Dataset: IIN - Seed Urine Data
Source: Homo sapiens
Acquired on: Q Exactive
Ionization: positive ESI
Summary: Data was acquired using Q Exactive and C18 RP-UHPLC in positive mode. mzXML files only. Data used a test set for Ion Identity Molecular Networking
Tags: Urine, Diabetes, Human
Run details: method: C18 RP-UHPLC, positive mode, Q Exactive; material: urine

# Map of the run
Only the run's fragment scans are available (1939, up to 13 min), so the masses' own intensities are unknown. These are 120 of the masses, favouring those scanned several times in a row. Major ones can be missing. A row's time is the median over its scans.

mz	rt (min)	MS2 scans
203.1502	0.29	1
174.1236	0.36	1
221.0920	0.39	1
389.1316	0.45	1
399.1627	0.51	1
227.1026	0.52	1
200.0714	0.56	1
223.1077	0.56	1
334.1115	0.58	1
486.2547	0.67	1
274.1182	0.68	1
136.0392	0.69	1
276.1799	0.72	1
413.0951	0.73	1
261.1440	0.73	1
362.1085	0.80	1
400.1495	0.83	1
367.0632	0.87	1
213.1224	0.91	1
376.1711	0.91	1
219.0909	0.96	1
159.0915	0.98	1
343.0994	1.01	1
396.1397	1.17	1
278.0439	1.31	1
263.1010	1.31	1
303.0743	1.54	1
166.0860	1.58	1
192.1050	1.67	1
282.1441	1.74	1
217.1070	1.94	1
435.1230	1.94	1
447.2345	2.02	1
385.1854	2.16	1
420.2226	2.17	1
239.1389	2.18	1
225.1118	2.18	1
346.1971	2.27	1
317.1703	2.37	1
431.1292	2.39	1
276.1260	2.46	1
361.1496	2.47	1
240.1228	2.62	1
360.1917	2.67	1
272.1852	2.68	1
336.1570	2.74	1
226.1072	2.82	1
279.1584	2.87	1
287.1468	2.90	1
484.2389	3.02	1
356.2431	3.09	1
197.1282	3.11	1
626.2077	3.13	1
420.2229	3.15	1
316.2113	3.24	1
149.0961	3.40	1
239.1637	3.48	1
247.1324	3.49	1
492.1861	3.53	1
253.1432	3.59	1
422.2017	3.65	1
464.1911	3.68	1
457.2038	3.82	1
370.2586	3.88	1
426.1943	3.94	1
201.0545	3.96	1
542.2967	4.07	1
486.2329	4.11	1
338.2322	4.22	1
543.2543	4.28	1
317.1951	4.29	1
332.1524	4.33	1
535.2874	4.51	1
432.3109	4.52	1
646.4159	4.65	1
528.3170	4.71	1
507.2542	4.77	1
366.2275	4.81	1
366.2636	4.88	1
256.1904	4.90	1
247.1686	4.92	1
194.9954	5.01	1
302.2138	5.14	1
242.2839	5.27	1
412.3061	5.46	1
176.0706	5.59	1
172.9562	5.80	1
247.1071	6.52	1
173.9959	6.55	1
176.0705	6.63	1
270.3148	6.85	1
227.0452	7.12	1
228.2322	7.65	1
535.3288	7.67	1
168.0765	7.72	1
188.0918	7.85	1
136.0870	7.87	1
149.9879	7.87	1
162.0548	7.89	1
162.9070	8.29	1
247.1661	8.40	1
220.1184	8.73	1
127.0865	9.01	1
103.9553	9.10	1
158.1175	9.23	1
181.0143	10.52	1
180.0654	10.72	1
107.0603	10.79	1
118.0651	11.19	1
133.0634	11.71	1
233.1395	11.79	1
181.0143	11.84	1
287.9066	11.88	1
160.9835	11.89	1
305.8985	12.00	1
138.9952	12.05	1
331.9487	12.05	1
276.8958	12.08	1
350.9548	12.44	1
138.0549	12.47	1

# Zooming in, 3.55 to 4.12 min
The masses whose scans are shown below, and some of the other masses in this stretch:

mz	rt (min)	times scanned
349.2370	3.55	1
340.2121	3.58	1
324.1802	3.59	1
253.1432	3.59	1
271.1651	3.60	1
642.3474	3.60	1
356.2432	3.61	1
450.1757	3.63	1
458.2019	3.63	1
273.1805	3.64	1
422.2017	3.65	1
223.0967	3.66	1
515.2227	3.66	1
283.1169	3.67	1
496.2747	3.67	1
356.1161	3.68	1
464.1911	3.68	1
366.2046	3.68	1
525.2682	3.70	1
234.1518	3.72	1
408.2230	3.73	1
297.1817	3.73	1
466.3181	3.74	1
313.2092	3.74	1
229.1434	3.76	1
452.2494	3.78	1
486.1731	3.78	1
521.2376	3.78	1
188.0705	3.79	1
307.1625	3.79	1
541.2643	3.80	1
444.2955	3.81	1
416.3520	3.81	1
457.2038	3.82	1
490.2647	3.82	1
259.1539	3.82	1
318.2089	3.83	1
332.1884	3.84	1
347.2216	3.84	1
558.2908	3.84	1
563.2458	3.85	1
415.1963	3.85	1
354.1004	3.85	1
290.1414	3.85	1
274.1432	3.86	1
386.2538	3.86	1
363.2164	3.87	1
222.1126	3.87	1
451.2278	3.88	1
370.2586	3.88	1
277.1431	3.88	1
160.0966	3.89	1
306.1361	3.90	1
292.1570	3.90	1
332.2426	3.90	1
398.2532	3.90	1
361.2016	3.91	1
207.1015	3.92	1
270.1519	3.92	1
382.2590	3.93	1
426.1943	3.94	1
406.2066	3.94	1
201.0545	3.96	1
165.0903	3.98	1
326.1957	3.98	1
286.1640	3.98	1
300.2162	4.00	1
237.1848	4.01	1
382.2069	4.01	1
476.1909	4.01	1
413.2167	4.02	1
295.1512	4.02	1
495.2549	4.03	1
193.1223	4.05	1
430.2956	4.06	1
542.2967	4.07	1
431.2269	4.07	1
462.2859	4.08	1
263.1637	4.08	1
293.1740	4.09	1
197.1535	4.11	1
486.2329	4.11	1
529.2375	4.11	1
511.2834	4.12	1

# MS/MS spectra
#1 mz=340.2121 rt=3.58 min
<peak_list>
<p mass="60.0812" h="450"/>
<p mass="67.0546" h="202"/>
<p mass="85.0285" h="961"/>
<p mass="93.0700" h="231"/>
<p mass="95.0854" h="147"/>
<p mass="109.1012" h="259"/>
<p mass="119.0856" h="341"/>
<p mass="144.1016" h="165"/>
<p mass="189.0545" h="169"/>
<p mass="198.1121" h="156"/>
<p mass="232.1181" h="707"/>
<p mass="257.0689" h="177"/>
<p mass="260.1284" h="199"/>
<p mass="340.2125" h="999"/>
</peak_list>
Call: Fragments are those of a acylcarnitine. Mass fits CAR 11:3;O, C18H29NO5, as [M+H]+. The places of the oxygens and of any double bond are not determined.
Peak formulas, by exact mass:
  60.0812 C3H10N+
  67.0546 C5H7+
  85.0285 C4H5O2+
  93.0700 C7H9+
  95.0854 C7H11+
  109.1012 C8H13+
  119.0856 C9H11+
  144.1016 C7H14NO2+
  198.1121 C10H16NO3+
  232.1181 C10H18NO5+
  260.1284 C15H18NO3+
  340.2125 C18H30NO5+ (precursor)

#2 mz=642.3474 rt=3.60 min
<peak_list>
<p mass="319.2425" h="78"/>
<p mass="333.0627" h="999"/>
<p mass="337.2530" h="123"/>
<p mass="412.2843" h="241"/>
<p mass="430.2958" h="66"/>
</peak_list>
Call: Likely formula C32H51NO12 ([M+H]+, ion C32H52NO12+). Class: Steroids and steroid derivatives.
Ranked candidates for C32H51NO12 [M+H]+:
  CC(CCC(=O)NCC(=O)O)C1CCC2C3C(O)CC4CC(OC5OC(C(=O)O)C(O)C(O)C5O)CCC4(C)C3CC(O)C12C (43%)
  CC(CCC(=O)NCC(=O)O)C1CCC2C3CCC4CC(OC5OC(C(=O)O)C(O)C(O)C5O)CC(O)C4(C)C3CC(O)C12C (9%)
  other (48%)
Peak formulas, by exact mass:
  319.2425 C24H31+
  333.0627 C19H11NO5+•
  337.2530 C24H33O+
  412.2843 C26H38NO3+
  430.2958 C26H40NO4+

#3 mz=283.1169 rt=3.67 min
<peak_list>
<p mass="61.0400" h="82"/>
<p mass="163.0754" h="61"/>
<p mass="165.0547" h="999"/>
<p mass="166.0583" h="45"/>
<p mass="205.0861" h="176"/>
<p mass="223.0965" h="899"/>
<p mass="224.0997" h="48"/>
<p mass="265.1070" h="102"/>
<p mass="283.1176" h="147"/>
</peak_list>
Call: Best ion formula, uncertain: C14H19O6+. May be an in-source fragment.
Peak formulas, by exact mass:
  163.0754 C10H11O2+
  165.0547 C9H9O3+
  205.0861 C12H13O3+ loss of C2H6O3
  223.0965 C12H15O4+ loss of C2H4O2
  265.1070 C14H17O5+ loss of H2O
  283.1176 C14H19O6+ (precursor)

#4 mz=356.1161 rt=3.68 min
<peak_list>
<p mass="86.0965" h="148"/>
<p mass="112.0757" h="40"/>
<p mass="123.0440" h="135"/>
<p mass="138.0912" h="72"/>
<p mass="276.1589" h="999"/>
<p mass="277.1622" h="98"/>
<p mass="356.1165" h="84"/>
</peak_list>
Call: Likely formula C16H21NO6S ([M+H]+, ion C16H22NO6S+). Class: Organic sulfuric acids and derivatives.
Ranked candidates for C16H21NO6S [M+H]+:
  O=C(C=CCCc1ccc(OS(=O)(=O)O)c(O)c1)N1CCCCC1 (in silico) (9%)
  O=C(C=CCCc1ccc(O)c(OS(=O)(=O)O)c1)N1CCCCC1 (in silico) (6%)
  other (85%)
Peak formulas, by exact mass:
  86.0965 C5H12N+
  112.0757 C6H10NO+
  123.0440 C7H7O2+
  138.0912 C8H12NO+
  276.1589 C16H22NO3+ loss of SO3
  356.1165 C16H22NO6S+ (precursor)

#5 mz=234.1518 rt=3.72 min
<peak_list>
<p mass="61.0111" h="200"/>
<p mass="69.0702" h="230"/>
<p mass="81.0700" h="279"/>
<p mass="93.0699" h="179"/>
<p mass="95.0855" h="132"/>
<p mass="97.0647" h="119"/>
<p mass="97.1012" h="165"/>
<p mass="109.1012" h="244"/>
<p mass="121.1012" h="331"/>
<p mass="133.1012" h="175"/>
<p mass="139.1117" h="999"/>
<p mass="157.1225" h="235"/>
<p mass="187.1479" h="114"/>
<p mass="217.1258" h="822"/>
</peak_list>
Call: Best ion formula, uncertain: C11H24NO2S+.
Peak formulas, by exact mass:
  61.0111 C2H5S+
  69.0702 C5H9+
  81.0700 C6H9+
  93.0699 C7H9+
  95.0855 C7H11+
  97.0647 C6H9O+
  97.1012 C7H13+
  109.1012 C8H13+
  121.1012 C9H13+
  133.1012 C10H13+
  139.1117 C9H15O+
  157.1225 C9H17O2+ loss of C2H7NS
  217.1258 C11H21O2S+ loss of NH3

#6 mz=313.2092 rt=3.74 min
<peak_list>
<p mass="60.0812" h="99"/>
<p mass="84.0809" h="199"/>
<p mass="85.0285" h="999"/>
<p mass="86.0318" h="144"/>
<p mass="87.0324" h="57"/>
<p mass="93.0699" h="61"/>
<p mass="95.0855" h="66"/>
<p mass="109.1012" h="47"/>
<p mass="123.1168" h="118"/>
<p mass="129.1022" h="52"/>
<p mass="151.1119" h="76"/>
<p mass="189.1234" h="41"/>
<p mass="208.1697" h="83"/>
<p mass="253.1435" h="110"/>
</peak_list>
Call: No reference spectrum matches. No formula scored well. Fragments with one fitting formula: 129.1022 C6H13N2O+, 95.0855 C7H11+, 93.0699 C7H9+, 85.0285 C4H5O2+, 84.0809 C5H10N+, 60.0812 C3H10N+.

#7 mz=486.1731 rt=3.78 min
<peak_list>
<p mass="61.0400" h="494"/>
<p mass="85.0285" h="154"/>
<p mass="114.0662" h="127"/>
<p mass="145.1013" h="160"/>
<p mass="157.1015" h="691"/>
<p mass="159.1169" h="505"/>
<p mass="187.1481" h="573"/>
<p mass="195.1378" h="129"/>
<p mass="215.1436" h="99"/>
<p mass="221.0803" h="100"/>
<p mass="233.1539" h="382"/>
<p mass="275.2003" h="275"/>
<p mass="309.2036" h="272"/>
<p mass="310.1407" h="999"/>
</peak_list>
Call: Best ion formula, uncertain: C23H29NNaO9+. This ion alone may not settle the call.
Peak formulas, by exact mass:
  85.0285 C4H5O2+
  145.1013 C11H13+
  157.1015 C12H13+
  159.1169 C12H15+
  187.1481 C14H19+
  195.1378 C12H19O2+
  215.1436 C15H19O+
  221.0803 C12H13O4+
  233.1539 C15H21O2+
  275.2003 C18H27O2+
  310.1407 C17H21NNaO3+

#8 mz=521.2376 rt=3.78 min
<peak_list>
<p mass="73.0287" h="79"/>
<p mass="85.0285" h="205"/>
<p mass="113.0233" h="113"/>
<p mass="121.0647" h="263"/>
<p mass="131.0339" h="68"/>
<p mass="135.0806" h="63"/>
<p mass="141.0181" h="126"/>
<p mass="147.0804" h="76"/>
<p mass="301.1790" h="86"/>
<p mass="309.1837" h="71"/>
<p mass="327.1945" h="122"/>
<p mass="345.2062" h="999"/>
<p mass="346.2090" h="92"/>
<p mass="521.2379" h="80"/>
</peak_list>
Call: Likely formula C27H36O10 ([M+H]+, ion C27H37O10+). Class: Steroids and steroid derivatives.
Ranked candidates for C27H36O10 [M+H]+:
  CC12CCC(=O)C=C1CCC1C2C(=O)CC2(C)C(C(=O)COC3OC(C(=O)O)C(O)C(O)C3O)CCC12 (in silico) (9%)
  CC12CCC(=O)C=C1C(=O)CC1C2CCC2(C)C(C(=O)COC3OC(C(=O)O)C(O)C(O)C3O)CCC12 (3%)
  CC12CCC(=O)C=C1CCC1C2C(=O)CC2(C)C(C(=O)COC(=O)C(O)C(O)C(O)C(O)C=O)CCC12 (in silico) (3%)
  other (85%)
Peak formulas, by exact mass:
  73.0287 C3H5O2+
  85.0285 C4H5O2+
  113.0233 C5H5O3+
  121.0647 C8H9O+
  131.0339 C5H7O4+
  135.0806 C9H11O+
  141.0181 C6H5O4+
  147.0804 C10H11O+
  301.1790 C19H25O3+
  309.1837 C21H25O2+
  327.1945 C21H27O3+
  345.2062 C21H29O4+
  521.2379 C27H37O10+ (precursor)

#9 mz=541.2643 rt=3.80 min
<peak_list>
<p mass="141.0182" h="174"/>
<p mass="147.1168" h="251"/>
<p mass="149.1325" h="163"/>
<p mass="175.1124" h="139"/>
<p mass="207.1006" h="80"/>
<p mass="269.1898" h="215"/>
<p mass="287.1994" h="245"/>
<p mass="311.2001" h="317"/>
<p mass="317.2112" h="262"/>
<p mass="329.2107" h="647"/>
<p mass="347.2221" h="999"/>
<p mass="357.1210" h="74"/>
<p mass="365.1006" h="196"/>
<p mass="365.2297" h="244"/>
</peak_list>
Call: [M+H]+ of C27H40O11; a weak lead is CC12CCC(OC3OC(C(=O)O)C(O)C(O)C3O)CC1CCC1C2C(=O)CC2(C)C1CCC2(O)C(=O)CO or something close to it. Class: Steroids and steroid derivatives.
Ranked candidates for C27H40O11 [M+H]+:
  CC12CCC(OC3OC(C(=O)O)C(O)C(O)C3O)CC1CCC1C2C(=O)CC2(C)C1CCC2(O)C(=O)CO (33%)
  CC12CCC(O)CC1CCC1C2C(=O)CC2(C)C1CCC2(O)C(=O)COC1OC(C(=O)O)C(O)C(O)C1O (23%)
  other (44%)
Peak formulas, by exact mass:
  141.0182 C6H5O4+
  147.1168 C11H15+
  149.1325 C11H17+
  175.1124 C12H15O+
  207.1006 C12H15O3+
  269.1898 C19H25O+
  287.1994 C19H27O2+
  311.2001 C21H27O2+
  317.2112 C20H29O3+
  329.2107 C21H29O3+
  347.2221 C21H31O4+

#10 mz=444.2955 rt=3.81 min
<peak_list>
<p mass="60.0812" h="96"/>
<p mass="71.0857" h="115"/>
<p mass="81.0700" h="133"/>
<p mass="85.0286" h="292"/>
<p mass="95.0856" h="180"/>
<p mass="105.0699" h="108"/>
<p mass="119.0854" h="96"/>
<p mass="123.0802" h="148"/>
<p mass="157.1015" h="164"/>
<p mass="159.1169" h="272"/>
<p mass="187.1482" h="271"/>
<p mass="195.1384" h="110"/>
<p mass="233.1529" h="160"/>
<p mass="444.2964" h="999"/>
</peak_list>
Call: The ion is C23H42NO7+.
Peak formulas, by exact mass:
  60.0812 C3H10N+
  71.0857 C5H11+
  81.0700 C6H9+
  85.0286 C4H5O2+
  95.0856 C7H11+
  105.0699 C8H9+
  119.0854 C9H11+
  123.0802 C8H11O+
  157.1015 C12H13+
  159.1169 C12H15+
  187.1482 C14H19+
  195.1384 C12H19O2+
  233.1529 C15H21O2+
  444.2964 C23H42NO7+ (precursor)

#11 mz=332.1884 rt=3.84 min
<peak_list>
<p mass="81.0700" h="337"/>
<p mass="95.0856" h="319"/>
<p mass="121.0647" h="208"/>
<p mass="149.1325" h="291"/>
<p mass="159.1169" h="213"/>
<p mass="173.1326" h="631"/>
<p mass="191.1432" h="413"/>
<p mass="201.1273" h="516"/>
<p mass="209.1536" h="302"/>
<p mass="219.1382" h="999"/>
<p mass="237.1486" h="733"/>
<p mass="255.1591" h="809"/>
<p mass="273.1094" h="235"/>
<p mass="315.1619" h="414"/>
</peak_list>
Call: The ion is C16H30NO4S+.
Peak formulas, by exact mass:
  81.0700 C6H9+
  95.0856 C7H11+
  121.0647 C8H9O+
  149.1325 C11H17+
  159.1169 C12H15+
  173.1326 C13H17+
  191.1432 C13H19O+
  201.1273 C14H17O+
  209.1536 C13H21O2+
  219.1382 C14H19O2+
  237.1486 C14H21O3+
  255.1591 C14H23O4+ loss of C2H7NS
  315.1619 C16H27O4S+ loss of NH3

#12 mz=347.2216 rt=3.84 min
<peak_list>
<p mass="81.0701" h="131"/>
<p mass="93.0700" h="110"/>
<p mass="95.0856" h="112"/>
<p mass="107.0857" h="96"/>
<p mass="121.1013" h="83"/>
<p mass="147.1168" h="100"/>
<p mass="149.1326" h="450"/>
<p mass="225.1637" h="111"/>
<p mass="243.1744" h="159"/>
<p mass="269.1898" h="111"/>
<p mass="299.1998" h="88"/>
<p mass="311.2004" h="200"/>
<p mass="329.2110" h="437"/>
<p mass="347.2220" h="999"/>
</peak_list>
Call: The ion is C21H31O4+.
Peak formulas, by exact mass:
  81.0701 C6H9+
  93.0700 C7H9+
  95.0856 C7H11+
  107.0857 C8H11+
  121.1013 C9H13+
  147.1168 C11H15+
  149.1326 C11H17+
  225.1637 C17H21+
  243.1744 C17H23O+
  269.1898 C19H25O+ loss of C2H6O3
  299.1998 C20H27O2+ loss of CH4O2
  311.2004 C21H27O2+ loss of 2 H2O
  329.2110 C21H29O3+ loss of H2O
  347.2220 C21H31O4+ (precursor)

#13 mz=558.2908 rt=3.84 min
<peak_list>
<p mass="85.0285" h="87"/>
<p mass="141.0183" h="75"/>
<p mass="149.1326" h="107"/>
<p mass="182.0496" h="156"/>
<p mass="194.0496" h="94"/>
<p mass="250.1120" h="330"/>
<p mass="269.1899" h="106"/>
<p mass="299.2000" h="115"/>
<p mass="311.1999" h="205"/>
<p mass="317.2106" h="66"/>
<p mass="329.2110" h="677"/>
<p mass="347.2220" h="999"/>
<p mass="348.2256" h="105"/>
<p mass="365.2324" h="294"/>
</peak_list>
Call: Appears at about the same time as scan 9, and together they fit one molecule, C27H40O11, as [M+H]+ there and [M+NH4]+ here. That would make the ion C27H44NO11+.
Ranked candidates for C27H40O11 [M+NH4]+:
  CC12CCC(OC3OC(C(=O)O)C(O)C(O)C3O)CC1CCC1C2C(=O)CC2(C)C1CCC2(O)C(=O)CO (30%)
  CC12CCC(O)CC1CCC1C2C(=O)CC2(C)C1CCC2(O)C(=O)COC1OC(C(=O)O)C(O)C(O)C1O (19%)
  other (51%)
Peak formulas, by exact mass:
  85.0285 C4H5O2+
  141.0183 C6H5O4+
  149.1326 C11H17+
  269.1899 C19H25O+
  299.2000 C20H27O2+
  317.2106 C20H29O3+
  329.2110 C21H29O3+
  347.2220 C21H31O4+
  365.2324 C21H33O5+

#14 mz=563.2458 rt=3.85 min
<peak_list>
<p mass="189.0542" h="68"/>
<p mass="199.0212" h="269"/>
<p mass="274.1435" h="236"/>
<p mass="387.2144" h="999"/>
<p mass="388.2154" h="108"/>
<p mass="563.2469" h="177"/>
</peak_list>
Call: Elutes with scan 9, and together they fit one molecule, C27H40O11, as [M+H]+ there and [M+Na]+ here. That would make the ion C27H40NaO11+.
Ranked candidates for C27H40O11 [M+Na]+:
  Tetrahydroaldosterone-3-glucuronide, CC12CCC(OC3OC(C(=O)O)C(O)C(O)C3O)CC1CCC1C2C2CC3(C(O)O2)C(C(=O)CO)CCC13 (16%)
  CC12CCC(O)CC1CCC1C2C(=O)CC2(C)C1CCC2(O)C(=O)COC1OC(C(=O)O)C(O)C(O)C1O (12%)
  other (72%)
Peak formulas, by exact mass:
  189.0542 C11H9O3+
  199.0212 C6H8NaO6+
  387.2144 C21H32NaO5+
  563.2469 C27H40NaO11+ (precursor)

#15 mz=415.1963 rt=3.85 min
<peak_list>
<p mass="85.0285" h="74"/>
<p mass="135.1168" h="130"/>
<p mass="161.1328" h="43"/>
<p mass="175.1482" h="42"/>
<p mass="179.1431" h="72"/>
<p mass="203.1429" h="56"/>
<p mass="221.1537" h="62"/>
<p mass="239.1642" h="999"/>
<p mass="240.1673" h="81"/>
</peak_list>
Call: Likely formula C20H30O9 ([M+H]+, ion C20H31O9+).
Peak formulas, by exact mass:
  85.0285 C4H5O2+
  135.1168 C10H15+
  161.1328 C12H17+
  175.1482 C13H19+
  179.1431 C12H19O+
  203.1429 C14H19O+
  221.1537 C14H21O2+
  239.1642 C14H23O3+

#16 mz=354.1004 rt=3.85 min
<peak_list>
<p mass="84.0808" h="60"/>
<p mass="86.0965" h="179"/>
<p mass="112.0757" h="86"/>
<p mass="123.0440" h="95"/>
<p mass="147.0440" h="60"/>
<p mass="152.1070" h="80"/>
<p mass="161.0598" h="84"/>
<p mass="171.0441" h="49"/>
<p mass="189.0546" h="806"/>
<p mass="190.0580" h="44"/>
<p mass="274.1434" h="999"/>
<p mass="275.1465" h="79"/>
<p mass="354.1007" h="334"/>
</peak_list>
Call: Likely formula C16H19NO6S ([M+H]+, ion C16H20NO6S+).
Ranked candidates for C16H19NO6S [M+H]+:
  O=C(C=CC=Cc1ccc(O)c(OS(=O)(=O)O)c1)N1CCCCC1 (in silico) (8%)
  O=C(C=CC=Cc1ccc(OS(=O)(=O)O)c(O)c1)N1CCCCC1 (in silico) (7%)
  other (85%)
Peak formulas, by exact mass:
  84.0808 C5H10N+
  86.0965 C5H12N+
  112.0757 C6H10NO+
  123.0440 C7H7O2+
  147.0440 C9H7O2+
  152.1070 C9H14NO+
  161.0598 C10H9O2+
  171.0441 C11H7O2+
  189.0546 C11H9O3+
  274.1434 C16H20NO3+ loss of SO3
  354.1007 C16H20NO6S+ (precursor)

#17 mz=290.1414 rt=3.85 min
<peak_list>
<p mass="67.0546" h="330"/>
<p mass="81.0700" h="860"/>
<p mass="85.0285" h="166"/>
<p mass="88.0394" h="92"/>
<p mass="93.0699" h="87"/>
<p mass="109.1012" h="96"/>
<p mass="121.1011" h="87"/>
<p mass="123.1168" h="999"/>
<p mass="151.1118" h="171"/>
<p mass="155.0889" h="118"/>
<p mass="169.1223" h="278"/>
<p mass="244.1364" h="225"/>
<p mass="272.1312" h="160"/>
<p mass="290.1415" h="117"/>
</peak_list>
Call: Likely formula C13H23NO4S ([M+H]+, ion C13H24NO4S+). Class: Carboxylic acids and derivatives.
Peak formulas, by exact mass:
  67.0546 C5H7+
  81.0700 C6H9+
  85.0285 C4H5O2+
  88.0394 C3H6NO2+
  93.0699 C7H9+
  109.1012 C8H13+
  121.1011 C9H13+
  123.1168 C9H15+
  151.1118 C10H15O+
  155.0889 C9H15S+
  169.1223 C10H17O2+
  244.1364 C12H22NO2S+ loss of CH2O2
  272.1312 C13H22NO3S+ loss of H2O
  290.1415 C13H24NO4S+ (precursor)

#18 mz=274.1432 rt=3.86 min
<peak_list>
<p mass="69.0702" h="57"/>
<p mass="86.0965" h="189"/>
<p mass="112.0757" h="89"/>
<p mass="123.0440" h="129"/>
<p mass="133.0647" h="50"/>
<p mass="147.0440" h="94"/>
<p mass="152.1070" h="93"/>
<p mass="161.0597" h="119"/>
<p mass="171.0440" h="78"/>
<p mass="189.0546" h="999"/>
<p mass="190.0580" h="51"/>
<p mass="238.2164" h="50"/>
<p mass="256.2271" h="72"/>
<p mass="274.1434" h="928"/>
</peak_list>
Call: The ion is C16H20NO3+. Class: Piperidines.
Peak formulas, by exact mass:
  69.0702 C5H9+
  86.0965 C5H12N+
  112.0757 C6H10NO+
  123.0440 C7H7O2+
  133.0647 C9H9O+
  147.0440 C9H7O2+
  152.1070 C9H14NO+
  161.0597 C10H9O2+
  171.0440 C11H7O2+
  189.0546 C11H9O3+ loss of C5H11N
  274.1434 C16H20NO3+ (precursor)

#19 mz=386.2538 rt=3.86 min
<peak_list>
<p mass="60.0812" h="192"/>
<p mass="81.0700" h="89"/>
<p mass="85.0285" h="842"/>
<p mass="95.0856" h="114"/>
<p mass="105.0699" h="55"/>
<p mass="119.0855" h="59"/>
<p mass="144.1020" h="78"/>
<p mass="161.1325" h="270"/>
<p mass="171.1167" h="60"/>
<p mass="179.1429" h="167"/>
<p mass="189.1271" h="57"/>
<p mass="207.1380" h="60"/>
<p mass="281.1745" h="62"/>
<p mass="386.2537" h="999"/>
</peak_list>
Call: [M+H]+ of CAR 13:2;O2, C20H35NO6 (rule-based lipid annotation).
Peak formulas, by exact mass:
  60.0812 C3H10N+
  81.0700 C6H9+
  85.0285 C4H5O2+
  95.0856 C7H11+
  105.0699 C8H9+
  119.0855 C9H11+
  144.1020 C7H14NO2+
  161.1325 C12H17+
  171.1167 C13H15+
  179.1429 C12H19O+
  189.1271 C13H17O+
  207.1380 C13H19O2+
  281.1745 C16H25O4+
  386.2537 C20H36NO6+ (precursor)

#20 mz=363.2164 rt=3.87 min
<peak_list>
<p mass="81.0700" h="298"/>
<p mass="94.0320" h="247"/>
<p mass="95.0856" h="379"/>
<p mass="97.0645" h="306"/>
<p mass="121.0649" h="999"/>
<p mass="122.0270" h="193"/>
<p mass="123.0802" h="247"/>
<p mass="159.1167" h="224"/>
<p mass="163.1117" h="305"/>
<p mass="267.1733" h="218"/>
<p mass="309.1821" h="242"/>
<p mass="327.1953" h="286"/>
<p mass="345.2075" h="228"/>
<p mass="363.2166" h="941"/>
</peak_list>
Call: [M+H]+ of C21H30O5; probably Hydrocortisone, CC12CCC(=O)C=C1CCC1C2C(O)CC2(C)C1CCC2(O)C(=O)CO or a near isomer. Class: Steroids and steroid derivatives.
Ranked candidates for C21H30O5 [M+H]+:
  Hydrocortisone, CC12CCC(=O)C=C1CCC1C2C(O)CC2(C)C1CCC2(O)C(=O)CO (40%)
  18-hydroxycorticosterone, CC12CCC(=O)C=C1CCC1C2C(O)CC2(CO)C(C(=O)CO)CCC12 (11%)
  CC(=O)C1C(O)C(O)C2C3CCC4=CC(=O)CCC4(C)C3C(O)CC12C (9%)
  CC12CCC(=O)C=C1CCC1C2C(O)CC2(C)C1CCC21OC1(O)CO (8%)
  CC12CCC(=O)C=C1CCC(C1CCC(O)(C(=O)CO)C1(C)C)C2C=O (6%)
  other (26%)
Peak formulas, by exact mass:
  81.0700 C6H9+
  95.0856 C7H11+
  97.0645 C6H9O+
  121.0649 C8H9O+
  123.0802 C8H11O+
  159.1167 C12H15+
  163.1117 C11H15O+
  267.1733 C19H23O+
  327.1953 C21H27O3+ loss of 2 H2O
  345.2075 C21H29O4+ loss of H2O
  363.2166 C21H31O5+ (precursor)

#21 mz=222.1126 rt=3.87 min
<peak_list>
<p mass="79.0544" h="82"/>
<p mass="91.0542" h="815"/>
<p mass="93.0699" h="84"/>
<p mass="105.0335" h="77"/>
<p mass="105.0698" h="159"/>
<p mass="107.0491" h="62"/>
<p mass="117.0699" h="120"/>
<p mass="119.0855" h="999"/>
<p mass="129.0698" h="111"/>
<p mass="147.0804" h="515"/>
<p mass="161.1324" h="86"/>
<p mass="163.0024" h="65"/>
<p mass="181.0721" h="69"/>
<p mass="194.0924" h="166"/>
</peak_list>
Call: The ion is C12H16NO3+. Class: Carboxylic acids and derivatives.
Peak formulas, by exact mass:
  79.0544 C6H7+
  91.0542 C7H7+
  93.0699 C7H9+
  105.0335 C7H5O+
  105.0698 C8H9+
  107.0491 C7H7O+
  117.0699 C9H9+
  119.0855 C9H11+
  129.0698 C10H9+ loss of C2H7NO3
  147.0804 C10H11O+ loss of C2H5NO2

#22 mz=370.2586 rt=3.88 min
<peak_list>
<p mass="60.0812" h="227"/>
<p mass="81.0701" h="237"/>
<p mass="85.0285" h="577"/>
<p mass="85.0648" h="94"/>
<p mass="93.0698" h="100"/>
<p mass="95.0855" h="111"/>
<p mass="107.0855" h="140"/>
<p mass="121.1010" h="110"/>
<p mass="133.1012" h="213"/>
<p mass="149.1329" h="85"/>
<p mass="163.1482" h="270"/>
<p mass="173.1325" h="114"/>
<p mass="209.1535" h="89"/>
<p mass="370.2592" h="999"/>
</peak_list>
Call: CAR 13:2;O, C20H35NO5, [M+H]+; acylcarnitine by its class-specific fragments.
Peak formulas, by exact mass:
  60.0812 C3H10N+
  81.0701 C6H9+
  85.0285 C4H5O2+
  85.0648 C5H9O+
  93.0698 C7H9+
  95.0855 C7H11+
  107.0855 C8H11+
  121.1010 C9H13+
  133.1012 C10H13+
  149.1329 C11H17+
  163.1482 C12H19+
  173.1325 C13H17+
  209.1535 C13H21O2+
  370.2592 C20H36NO5+ (precursor)

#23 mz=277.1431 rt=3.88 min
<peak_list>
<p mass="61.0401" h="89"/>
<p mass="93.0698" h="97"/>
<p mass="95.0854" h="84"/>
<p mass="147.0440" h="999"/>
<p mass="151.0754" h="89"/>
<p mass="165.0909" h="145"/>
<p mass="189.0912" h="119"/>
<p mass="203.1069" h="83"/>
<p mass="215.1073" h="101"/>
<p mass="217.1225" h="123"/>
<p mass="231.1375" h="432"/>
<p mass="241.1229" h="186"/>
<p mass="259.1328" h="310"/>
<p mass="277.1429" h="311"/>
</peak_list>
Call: The ion is C16H21O4+.
Ranked candidates:
  CC(=CCC1=C(C)C(=O)C(C)=C(C)C1=O)CCC(=O)O as [M+H]+ (5%)
  cyclohexadeca-2,10-diene-1,4,9,12-tetrone, O=C1C=CC(=O)CCCCC(=O)C=CC(=O)CCCC1 as [M+H]+ (4%)
  CC1=C(C)C(=O)C(CCC2(C)CCC(=O)O2)=C(C)C1=O as [M+H]+ (4%)
  Tocopheronic acid, CC1=C(C)C(=O)C(CCC(C)(O)CCC(=O)O)=C(C)C1=O as [M+H-H2O]+ (3%)
  other (84%)
Peak formulas, by exact mass:
  93.0698 C7H9+
  95.0854 C7H11+
  147.0440 C9H7O2+
  151.0754 C9H11O2+
  165.0909 C10H13O2+
  189.0912 C12H13O2+ loss of C4H8O2
  203.1069 C13H15O2+ loss of C3H6O2
  215.1073 C14H15O2+ loss of C2H6O2
  217.1225 C14H17O2+ loss of C2H4O2
  231.1375 C15H19O2+ loss of CH2O2
  241.1229 C16H17O2+ loss of 2 H2O
  259.1328 C16H19O3+ loss of H2O
  277.1429 C16H21O4+ (precursor)

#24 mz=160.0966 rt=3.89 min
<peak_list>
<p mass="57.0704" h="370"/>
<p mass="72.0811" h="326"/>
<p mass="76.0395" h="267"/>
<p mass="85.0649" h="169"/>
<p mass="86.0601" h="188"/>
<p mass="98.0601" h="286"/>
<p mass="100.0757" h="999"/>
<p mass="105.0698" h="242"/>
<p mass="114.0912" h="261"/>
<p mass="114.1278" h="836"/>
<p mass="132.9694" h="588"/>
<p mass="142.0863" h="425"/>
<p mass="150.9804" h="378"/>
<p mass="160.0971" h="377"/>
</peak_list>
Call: Likely formula C7H13NO3 ([M+H]+, ion C7H14NO3+).
Ranked candidates for C7H13NO3 [M+H]+:
  Gly-C5:0, CCCCC(=O)NCC(=O)O (7%)
  Isovalerylglycine, CC(C)CC(=O)NCC(=O)O (4%)
  2-methylbutyrylglycine, CCC(C)C(=O)NCC(=O)O (3%)
  other (86%)
Peak formulas, by exact mass:
  57.0704 C4H9+
  72.0811 C4H10N+ loss of C3H4O3
  76.0395 C2H6NO2+ loss of C5H8O
  85.0649 C5H9O+ loss of C2H5NO2
  86.0601 C4H8NO+ loss of C3H6O2
  98.0601 C5H8NO+ loss of C2H6O2
  100.0757 C5H10NO+ loss of C2H4O2
  114.0912 C6H12NO+ loss of CH2O2
  142.0863 C7H12NO2+ loss of H2O
  160.0971 C7H14NO3+ (precursor)

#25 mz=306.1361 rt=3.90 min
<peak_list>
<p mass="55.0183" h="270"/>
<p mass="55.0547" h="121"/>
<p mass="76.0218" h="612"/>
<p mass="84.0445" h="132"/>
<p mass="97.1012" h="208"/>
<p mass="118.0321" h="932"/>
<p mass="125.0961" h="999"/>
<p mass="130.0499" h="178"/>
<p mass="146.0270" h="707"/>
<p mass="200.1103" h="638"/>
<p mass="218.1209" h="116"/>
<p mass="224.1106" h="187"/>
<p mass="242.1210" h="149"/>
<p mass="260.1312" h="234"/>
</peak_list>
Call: Likely formula C13H23NO5S ([M+H]+, ion C13H24NO5S+).
Peak formulas, by exact mass:
  55.0183 C3H3O+
  55.0547 C4H7+
  76.0218 C2H6NS+
  84.0445 C4H6NO+
  97.1012 C7H13+
  118.0321 C4H8NOS+
  125.0961 C8H13O+
  130.0499 C5H8NO3+
  146.0270 C5H8NO2S+
  200.1103 C10H18NOS+
  218.1209 C10H20NO2S+ loss of C3H4O3
  224.1106 C12H18NOS+
  242.1210 C12H20NO2S+ loss of CH2O2 + H2O
  260.1312 C12H22NO3S+ loss of CH2O2

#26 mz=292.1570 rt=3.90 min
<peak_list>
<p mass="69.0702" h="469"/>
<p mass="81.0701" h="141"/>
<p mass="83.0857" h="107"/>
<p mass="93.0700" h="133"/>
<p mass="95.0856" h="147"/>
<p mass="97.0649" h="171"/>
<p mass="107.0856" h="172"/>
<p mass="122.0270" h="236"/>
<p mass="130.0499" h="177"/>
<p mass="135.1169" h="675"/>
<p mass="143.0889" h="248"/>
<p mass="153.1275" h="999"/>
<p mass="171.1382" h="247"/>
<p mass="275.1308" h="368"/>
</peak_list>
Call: Likely formula C13H25NO4S ([M+H]+, ion C13H26NO4S+). Class: Carboxylic acids and derivatives.
Ranked candidates for C13H25NO4S [M+H]+:
  CCCCCCCC(CC(=O)O)SCC(N)C(=O)O (in silico) (17%)
  other (83%)
Peak formulas, by exact mass:
  69.0702 C5H9+
  81.0701 C6H9+
  83.0857 C6H11+
  93.0700 C7H9+
  95.0856 C7H11+
  97.0649 C6H9O+
  107.0856 C8H11+
  122.0270 C3H8NO2S+
  130.0499 C5H8NO3+
  135.1169 C10H15+
  143.0889 C8H15S+
  153.1275 C10H17O+
  171.1382 C10H19O2+
  275.1308 C13H23O4S+ loss of NH3

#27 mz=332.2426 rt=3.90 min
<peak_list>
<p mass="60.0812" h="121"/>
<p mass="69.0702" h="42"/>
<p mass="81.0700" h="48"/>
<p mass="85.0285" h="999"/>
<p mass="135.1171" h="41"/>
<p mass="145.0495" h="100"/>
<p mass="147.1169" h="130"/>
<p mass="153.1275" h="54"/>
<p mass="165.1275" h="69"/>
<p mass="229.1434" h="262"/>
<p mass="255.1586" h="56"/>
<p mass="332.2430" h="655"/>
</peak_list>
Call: CAR 10:0;O, C17H33NO5, [M+H]+; acylcarnitine by its class-specific fragments.
Peak formulas, by exact mass:
  60.0812 C3H10N+
  69.0702 C5H9+
  81.0700 C6H9+
  85.0285 C4H5O2+
  135.1171 C10H15+
  145.0495 C6H9O4+
  147.1169 C11H15+
  153.1275 C10H17O+
  165.1275 C11H17O+
  229.1434 C12H21O4+
  255.1586 C14H23O4+
  332.2430 C17H34NO5+ (precursor)

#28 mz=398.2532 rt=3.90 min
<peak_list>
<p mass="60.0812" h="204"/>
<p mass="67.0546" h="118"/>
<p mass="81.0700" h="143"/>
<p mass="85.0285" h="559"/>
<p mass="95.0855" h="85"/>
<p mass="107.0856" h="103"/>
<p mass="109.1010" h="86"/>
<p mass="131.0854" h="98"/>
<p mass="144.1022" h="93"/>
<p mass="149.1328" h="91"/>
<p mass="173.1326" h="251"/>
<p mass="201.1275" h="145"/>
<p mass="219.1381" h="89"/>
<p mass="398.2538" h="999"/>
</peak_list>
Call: CAR 14:3;O2, C21H35NO6, [M+H]+; acylcarnitine by its class-specific fragments. The places of the oxygens and of any double bond are not determined.
Peak formulas, by exact mass:
  60.0812 C3H10N+
  67.0546 C5H7+
  81.0700 C6H9+
  85.0285 C4H5O2+
  95.0855 C7H11+
  107.0856 C8H11+
  109.1010 C8H13+
  131.0854 C10H11+
  144.1022 C7H14NO2+
  149.1328 C11H17+
  173.1326 C13H17+
  201.1275 C14H17O+
  219.1381 C14H19O2+
  398.2538 C21H36NO6+ (precursor)

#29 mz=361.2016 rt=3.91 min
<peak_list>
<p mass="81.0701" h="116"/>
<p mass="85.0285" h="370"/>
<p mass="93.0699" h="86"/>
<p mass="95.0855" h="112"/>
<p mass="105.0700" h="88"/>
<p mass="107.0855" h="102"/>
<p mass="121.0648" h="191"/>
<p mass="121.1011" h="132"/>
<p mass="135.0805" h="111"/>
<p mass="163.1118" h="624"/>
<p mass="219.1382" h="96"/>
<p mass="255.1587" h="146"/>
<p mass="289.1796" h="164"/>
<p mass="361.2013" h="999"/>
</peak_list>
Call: Likely formula C21H28O5 ([M+H]+, ion C21H29O5+).
Ranked candidates for C21H28O5 [M+H]+:
  Cortisone, CC12CCC(=O)C=C1CCC1C2C(=O)CC2(C)C1CCC2(O)C(=O)CO (32%)
  CC12CCC(=O)C=C1CCC1C2C(=O)CC2(C)C(C(=O)CO)CCC12O (5%)
  CC(=O)C1CCC2C3CCC4=CC(=O)C(O)(O)CC4(C)C3C(=O)CC12C (5%)
  other (58%)
Peak formulas, by exact mass:
  81.0701 C6H9+
  85.0285 C4H5O2+
  93.0699 C7H9+
  95.0855 C7H11+
  105.0700 C8H9+
  107.0855 C8H11+
  121.0648 C8H9O+
  121.1011 C9H13+
  135.0805 C9H11O+
  163.1118 C11H15O+
  219.1382 C14H19O2+
  255.1587 C14H23O4+
  289.1796 C18H25O3+ loss of C3H4O2
  361.2013 C21H29O5+ (precursor)

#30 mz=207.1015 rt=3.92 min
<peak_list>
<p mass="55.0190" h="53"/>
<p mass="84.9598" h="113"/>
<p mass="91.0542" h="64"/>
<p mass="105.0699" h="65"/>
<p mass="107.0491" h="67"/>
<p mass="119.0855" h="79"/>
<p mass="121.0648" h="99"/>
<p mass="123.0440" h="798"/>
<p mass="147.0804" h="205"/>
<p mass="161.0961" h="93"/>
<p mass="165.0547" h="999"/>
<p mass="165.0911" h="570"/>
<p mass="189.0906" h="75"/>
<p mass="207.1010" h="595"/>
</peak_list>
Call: Likely formula C12H14O3 ([M+H]+, ion C12H15O3+).
Peak formulas, by exact mass:
  91.0542 C7H7+
  105.0699 C8H9+
  107.0491 C7H7O+
  119.0855 C9H11+ loss of C3H4O3
  121.0648 C8H9O+ loss of C4H6O2
  123.0440 C7H7O2+ loss of C5H8O
  147.0804 C10H11O+ loss of C2H4O2
  161.0961 C11H13O+ loss of CH2O2
  165.0547 C9H9O3+ loss of C3H6
  165.0911 C10H13O2+ loss of C2H2O
  189.0906 C12H13O2+ loss of H2O
  207.1010 C12H15O3+ (precursor)

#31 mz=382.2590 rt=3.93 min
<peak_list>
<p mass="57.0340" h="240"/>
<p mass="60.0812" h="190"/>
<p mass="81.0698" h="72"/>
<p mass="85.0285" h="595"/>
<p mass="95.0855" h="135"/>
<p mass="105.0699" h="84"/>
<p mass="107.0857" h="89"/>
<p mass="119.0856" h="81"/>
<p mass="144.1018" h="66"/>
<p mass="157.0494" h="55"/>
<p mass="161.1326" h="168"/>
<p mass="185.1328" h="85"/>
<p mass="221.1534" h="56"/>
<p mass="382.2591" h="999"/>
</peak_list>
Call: CAR 14:3;O, C21H35NO5, [M+H]+; acylcarnitine by its class-specific fragments.
Peak formulas, by exact mass:
  57.0340 C3H5O+
  60.0812 C3H10N+
  81.0698 C6H9+
  85.0285 C4H5O2+
  95.0855 C7H11+
  105.0699 C8H9+
  107.0857 C8H11+
  119.0856 C9H11+
  144.1018 C7H14NO2+
  157.0494 C7H9O4+
  161.1326 C12H17+
  185.1328 C14H17+
  221.1534 C14H21O2+
  382.2591 C21H36NO5+ (precursor)

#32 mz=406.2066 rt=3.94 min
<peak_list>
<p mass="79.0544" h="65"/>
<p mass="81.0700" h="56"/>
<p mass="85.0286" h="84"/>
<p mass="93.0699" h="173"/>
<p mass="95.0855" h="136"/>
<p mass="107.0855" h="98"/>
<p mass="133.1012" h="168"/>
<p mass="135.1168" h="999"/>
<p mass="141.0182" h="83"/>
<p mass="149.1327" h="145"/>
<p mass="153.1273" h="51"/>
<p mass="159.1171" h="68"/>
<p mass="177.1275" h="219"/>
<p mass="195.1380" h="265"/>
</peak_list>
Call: Level 3: related to the [M+NH4]+ ion of 2-[2-[(Z)-pent-2-enyl]-3-[3,4,5-trihydroxy-6-(hydroxymethyl)oxan-2-yl]oxycyclopentyl]acetic acid, CCC=CCC1C(CC(=O)O)CCC1OC1OC(CO)C(O)C(O)C1O, with +O -H2 (+13.9793 Da). Formula C18H28O9, [M+NH4]+. Probably CH2 oxidized to a carbonyl; the site is not known. Treat the relationship as a lead only.
Peak formulas, by exact mass:
  79.0544 C6H7+
  81.0700 C6H9+
  85.0286 C4H5O2+
  93.0699 C7H9+
  95.0855 C7H11+
  107.0855 C8H11+
  133.1012 C10H13+
  135.1168 C10H15+
  141.0182 C6H5O4+
  149.1327 C11H17+
  153.1273 C10H17O+
  159.1171 C12H15+
  177.1275 C12H17O+
  195.1380 C12H19O2+

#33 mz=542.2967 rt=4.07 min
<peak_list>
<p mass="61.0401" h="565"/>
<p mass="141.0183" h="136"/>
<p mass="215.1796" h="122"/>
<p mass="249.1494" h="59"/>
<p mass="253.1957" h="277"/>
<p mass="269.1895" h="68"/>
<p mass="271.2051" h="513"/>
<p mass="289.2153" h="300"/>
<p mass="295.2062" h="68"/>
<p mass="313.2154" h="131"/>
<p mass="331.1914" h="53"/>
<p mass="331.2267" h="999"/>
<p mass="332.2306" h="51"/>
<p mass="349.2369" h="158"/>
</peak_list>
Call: Likely formula C27H40O10 ([M+NH4]+, ion C27H44NO10+).
Ranked candidates for C27H40O10 [M+NH4]+:
  CC12CC(=O)C3C(CCC4CC(O)CCC43C)C1CCC2C(=O)COC1OC(C(=O)O)C(O)C(O)C1O (7%)
  CC12CC(=O)C3C(CCC4CC(OC5OC(C(=O)O)C(O)C(O)C5O)CCC43C)C1CCC2C(=O)CO (6%)
  other (87%)
Peak formulas, by exact mass:
  141.0183 C6H5O4+
  215.1796 C16H23+
  249.1494 C15H21O3+
  253.1957 C19H25+
  269.1895 C19H25O+
  271.2051 C19H27O+
  289.2153 C19H29O2+
  295.2062 C21H27O+
  313.2154 C21H29O2+
  331.1914 C20H27O4+
  331.2267 C21H31O3+
  349.2369 C21H33O4+

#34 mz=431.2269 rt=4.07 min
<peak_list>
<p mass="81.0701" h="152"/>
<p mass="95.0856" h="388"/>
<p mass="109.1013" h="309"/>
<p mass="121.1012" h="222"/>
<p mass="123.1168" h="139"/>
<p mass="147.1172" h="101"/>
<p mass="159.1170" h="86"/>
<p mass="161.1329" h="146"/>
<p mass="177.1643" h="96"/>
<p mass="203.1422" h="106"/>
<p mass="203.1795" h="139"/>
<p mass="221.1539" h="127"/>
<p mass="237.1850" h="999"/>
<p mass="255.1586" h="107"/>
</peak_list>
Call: The ion is C21H35O9+.
Peak formulas, by exact mass:
  81.0701 C6H9+
  95.0856 C7H11+
  109.1013 C8H13+
  121.1012 C9H13+
  123.1168 C9H15+
  147.1172 C11H15+
  159.1170 C12H15+
  161.1329 C12H17+
  177.1643 C13H21+
  203.1422 C14H19O+
  203.1795 C15H23+
  221.1539 C14H21O2+
  237.1850 C15H25O2+
  255.1586 C14H23O4+

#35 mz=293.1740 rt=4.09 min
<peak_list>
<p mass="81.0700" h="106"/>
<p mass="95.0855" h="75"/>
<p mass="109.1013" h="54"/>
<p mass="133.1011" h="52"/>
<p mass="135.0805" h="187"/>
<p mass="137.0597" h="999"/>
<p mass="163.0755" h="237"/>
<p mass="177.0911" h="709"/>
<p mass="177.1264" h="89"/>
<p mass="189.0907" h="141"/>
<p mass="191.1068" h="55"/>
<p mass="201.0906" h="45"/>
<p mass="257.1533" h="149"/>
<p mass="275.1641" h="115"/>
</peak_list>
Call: The ion is C17H25O4+.
Peak formulas, by exact mass:
  81.0700 C6H9+
  95.0855 C7H11+
  109.1013 C8H13+
  133.1011 C10H13+
  135.0805 C9H11O+
  137.0597 C8H9O2+
  163.0755 C10H11O2+
  177.0911 C11H13O2+
  177.1264 C12H17O+
  189.0907 C12H13O2+
  191.1068 C12H15O2+
  257.1533 C17H21O2+ loss of 2 H2O
  275.1641 C17H23O3+ loss of H2O

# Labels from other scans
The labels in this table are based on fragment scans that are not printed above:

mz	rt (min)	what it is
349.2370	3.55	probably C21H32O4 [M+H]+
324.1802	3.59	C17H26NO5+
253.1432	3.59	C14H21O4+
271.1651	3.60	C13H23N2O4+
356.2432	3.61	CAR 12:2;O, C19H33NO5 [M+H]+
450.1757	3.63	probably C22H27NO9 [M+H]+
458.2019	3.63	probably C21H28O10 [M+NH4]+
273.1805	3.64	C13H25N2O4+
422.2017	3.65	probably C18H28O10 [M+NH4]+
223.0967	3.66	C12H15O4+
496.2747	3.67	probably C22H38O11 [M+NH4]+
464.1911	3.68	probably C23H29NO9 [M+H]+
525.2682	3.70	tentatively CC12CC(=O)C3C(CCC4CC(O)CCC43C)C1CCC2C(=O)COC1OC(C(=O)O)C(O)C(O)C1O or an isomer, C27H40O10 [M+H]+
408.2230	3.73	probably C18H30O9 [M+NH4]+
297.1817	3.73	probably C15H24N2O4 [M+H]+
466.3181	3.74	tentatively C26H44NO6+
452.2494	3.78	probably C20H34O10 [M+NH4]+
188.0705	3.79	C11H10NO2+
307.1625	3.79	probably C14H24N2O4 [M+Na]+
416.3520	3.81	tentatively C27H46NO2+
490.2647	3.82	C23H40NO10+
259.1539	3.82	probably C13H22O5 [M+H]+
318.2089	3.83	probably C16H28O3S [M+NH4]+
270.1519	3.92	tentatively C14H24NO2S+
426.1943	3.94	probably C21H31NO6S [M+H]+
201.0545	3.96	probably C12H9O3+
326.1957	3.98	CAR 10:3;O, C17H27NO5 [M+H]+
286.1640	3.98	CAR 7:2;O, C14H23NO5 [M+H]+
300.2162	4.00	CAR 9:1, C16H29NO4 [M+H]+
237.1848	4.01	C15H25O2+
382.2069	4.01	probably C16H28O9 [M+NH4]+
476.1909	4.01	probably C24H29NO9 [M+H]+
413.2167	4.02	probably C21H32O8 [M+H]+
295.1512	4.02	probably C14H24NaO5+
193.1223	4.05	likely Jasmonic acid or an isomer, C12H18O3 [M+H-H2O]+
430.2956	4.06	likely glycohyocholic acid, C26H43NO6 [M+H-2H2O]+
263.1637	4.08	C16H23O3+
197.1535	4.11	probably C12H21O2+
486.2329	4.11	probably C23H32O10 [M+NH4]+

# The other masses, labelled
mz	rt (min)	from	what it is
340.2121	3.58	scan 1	CAR 11:3;O, C18H29NO5 [M+H]+
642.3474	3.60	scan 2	probably C32H51NO12 [M+H]+
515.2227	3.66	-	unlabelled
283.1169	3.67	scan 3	tentatively C14H19O6+
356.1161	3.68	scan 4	probably C16H21NO6S [M+H]+
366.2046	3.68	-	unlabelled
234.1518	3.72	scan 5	tentatively C11H24NO2S+
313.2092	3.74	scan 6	unlabelled
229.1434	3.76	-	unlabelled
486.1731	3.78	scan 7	tentatively C23H29NNaO9+
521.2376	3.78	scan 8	probably C27H36O10 [M+H]+
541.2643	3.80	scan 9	tentatively CC12CCC(OC3OC(C(=O)O)C(O)C(O)C3O)CC1CCC1C2C(=O)CC2(C)C1CCC2(O)C(=O)CO or an isomer, C27H40O11 [M+H]+
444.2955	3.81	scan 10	C23H42NO7+
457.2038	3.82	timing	probably [M+Na]+ of the molecule that gives 452.2494 (C20H34O10)
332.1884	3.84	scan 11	C16H30NO4S+
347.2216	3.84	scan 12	C21H31O4+
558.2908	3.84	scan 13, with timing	probably [M+NH4]+ of the molecule that gives 541.2643 (C27H40O11)
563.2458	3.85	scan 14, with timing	probably [M+Na]+ of the molecule that gives 541.2643 (C27H40O11)
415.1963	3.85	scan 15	probably C20H30O9 [M+H]+
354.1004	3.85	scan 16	probably C16H19NO6S [M+H]+
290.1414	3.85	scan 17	probably C13H23NO4S [M+H]+
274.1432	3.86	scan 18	C16H20NO3+
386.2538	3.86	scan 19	CAR 13:2;O2, C20H35NO6 [M+H]+
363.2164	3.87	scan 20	likely Hydrocortisone or an isomer, C21H30O5 [M+H]+
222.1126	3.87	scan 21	C12H16NO3+
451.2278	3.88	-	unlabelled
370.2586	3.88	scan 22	CAR 13:2;O, C20H35NO5 [M+H]+
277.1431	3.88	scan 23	C16H21O4+
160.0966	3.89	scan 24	probably C7H13NO3 [M+H]+
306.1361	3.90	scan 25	probably C13H23NO5S [M+H]+
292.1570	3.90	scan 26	probably C13H25NO4S [M+H]+
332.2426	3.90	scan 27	CAR 10:0;O, C17H33NO5 [M+H]+
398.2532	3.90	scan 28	CAR 14:3;O2, C21H35NO6 [M+H]+
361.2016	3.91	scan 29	probably C21H28O5 [M+H]+
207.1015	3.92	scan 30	probably C12H14O3 [M+H]+
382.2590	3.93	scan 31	CAR 14:3;O, C21H35NO5 [M+H]+
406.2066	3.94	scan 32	probably C18H28O9 [M+NH4]+
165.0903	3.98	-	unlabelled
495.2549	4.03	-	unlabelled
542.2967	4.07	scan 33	probably C27H40O10 [M+NH4]+
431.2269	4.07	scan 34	C21H35O9+
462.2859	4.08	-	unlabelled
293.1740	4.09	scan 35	C17H25O4+
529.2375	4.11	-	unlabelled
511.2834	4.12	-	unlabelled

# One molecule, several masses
- At 3.78 min, 2 masses probably come from one molecule, C20H34O10: 452.2494 [M+NH4]+ and 457.2038 [M+Na]+.
- At 3.80 min, 3 masses probably come from one molecule, tentatively CC12CCC(OC3OC(C(=O)O)C(O)C(O)C3O)CC1CCC1C2C(=O)CC2(C)C1CCC2(O)C(=O)CO or an isomer (C27H40O11): 541.2643 [M+H]+, 563.2458 [M+Na]+ and 558.2908 [M+NH4]+.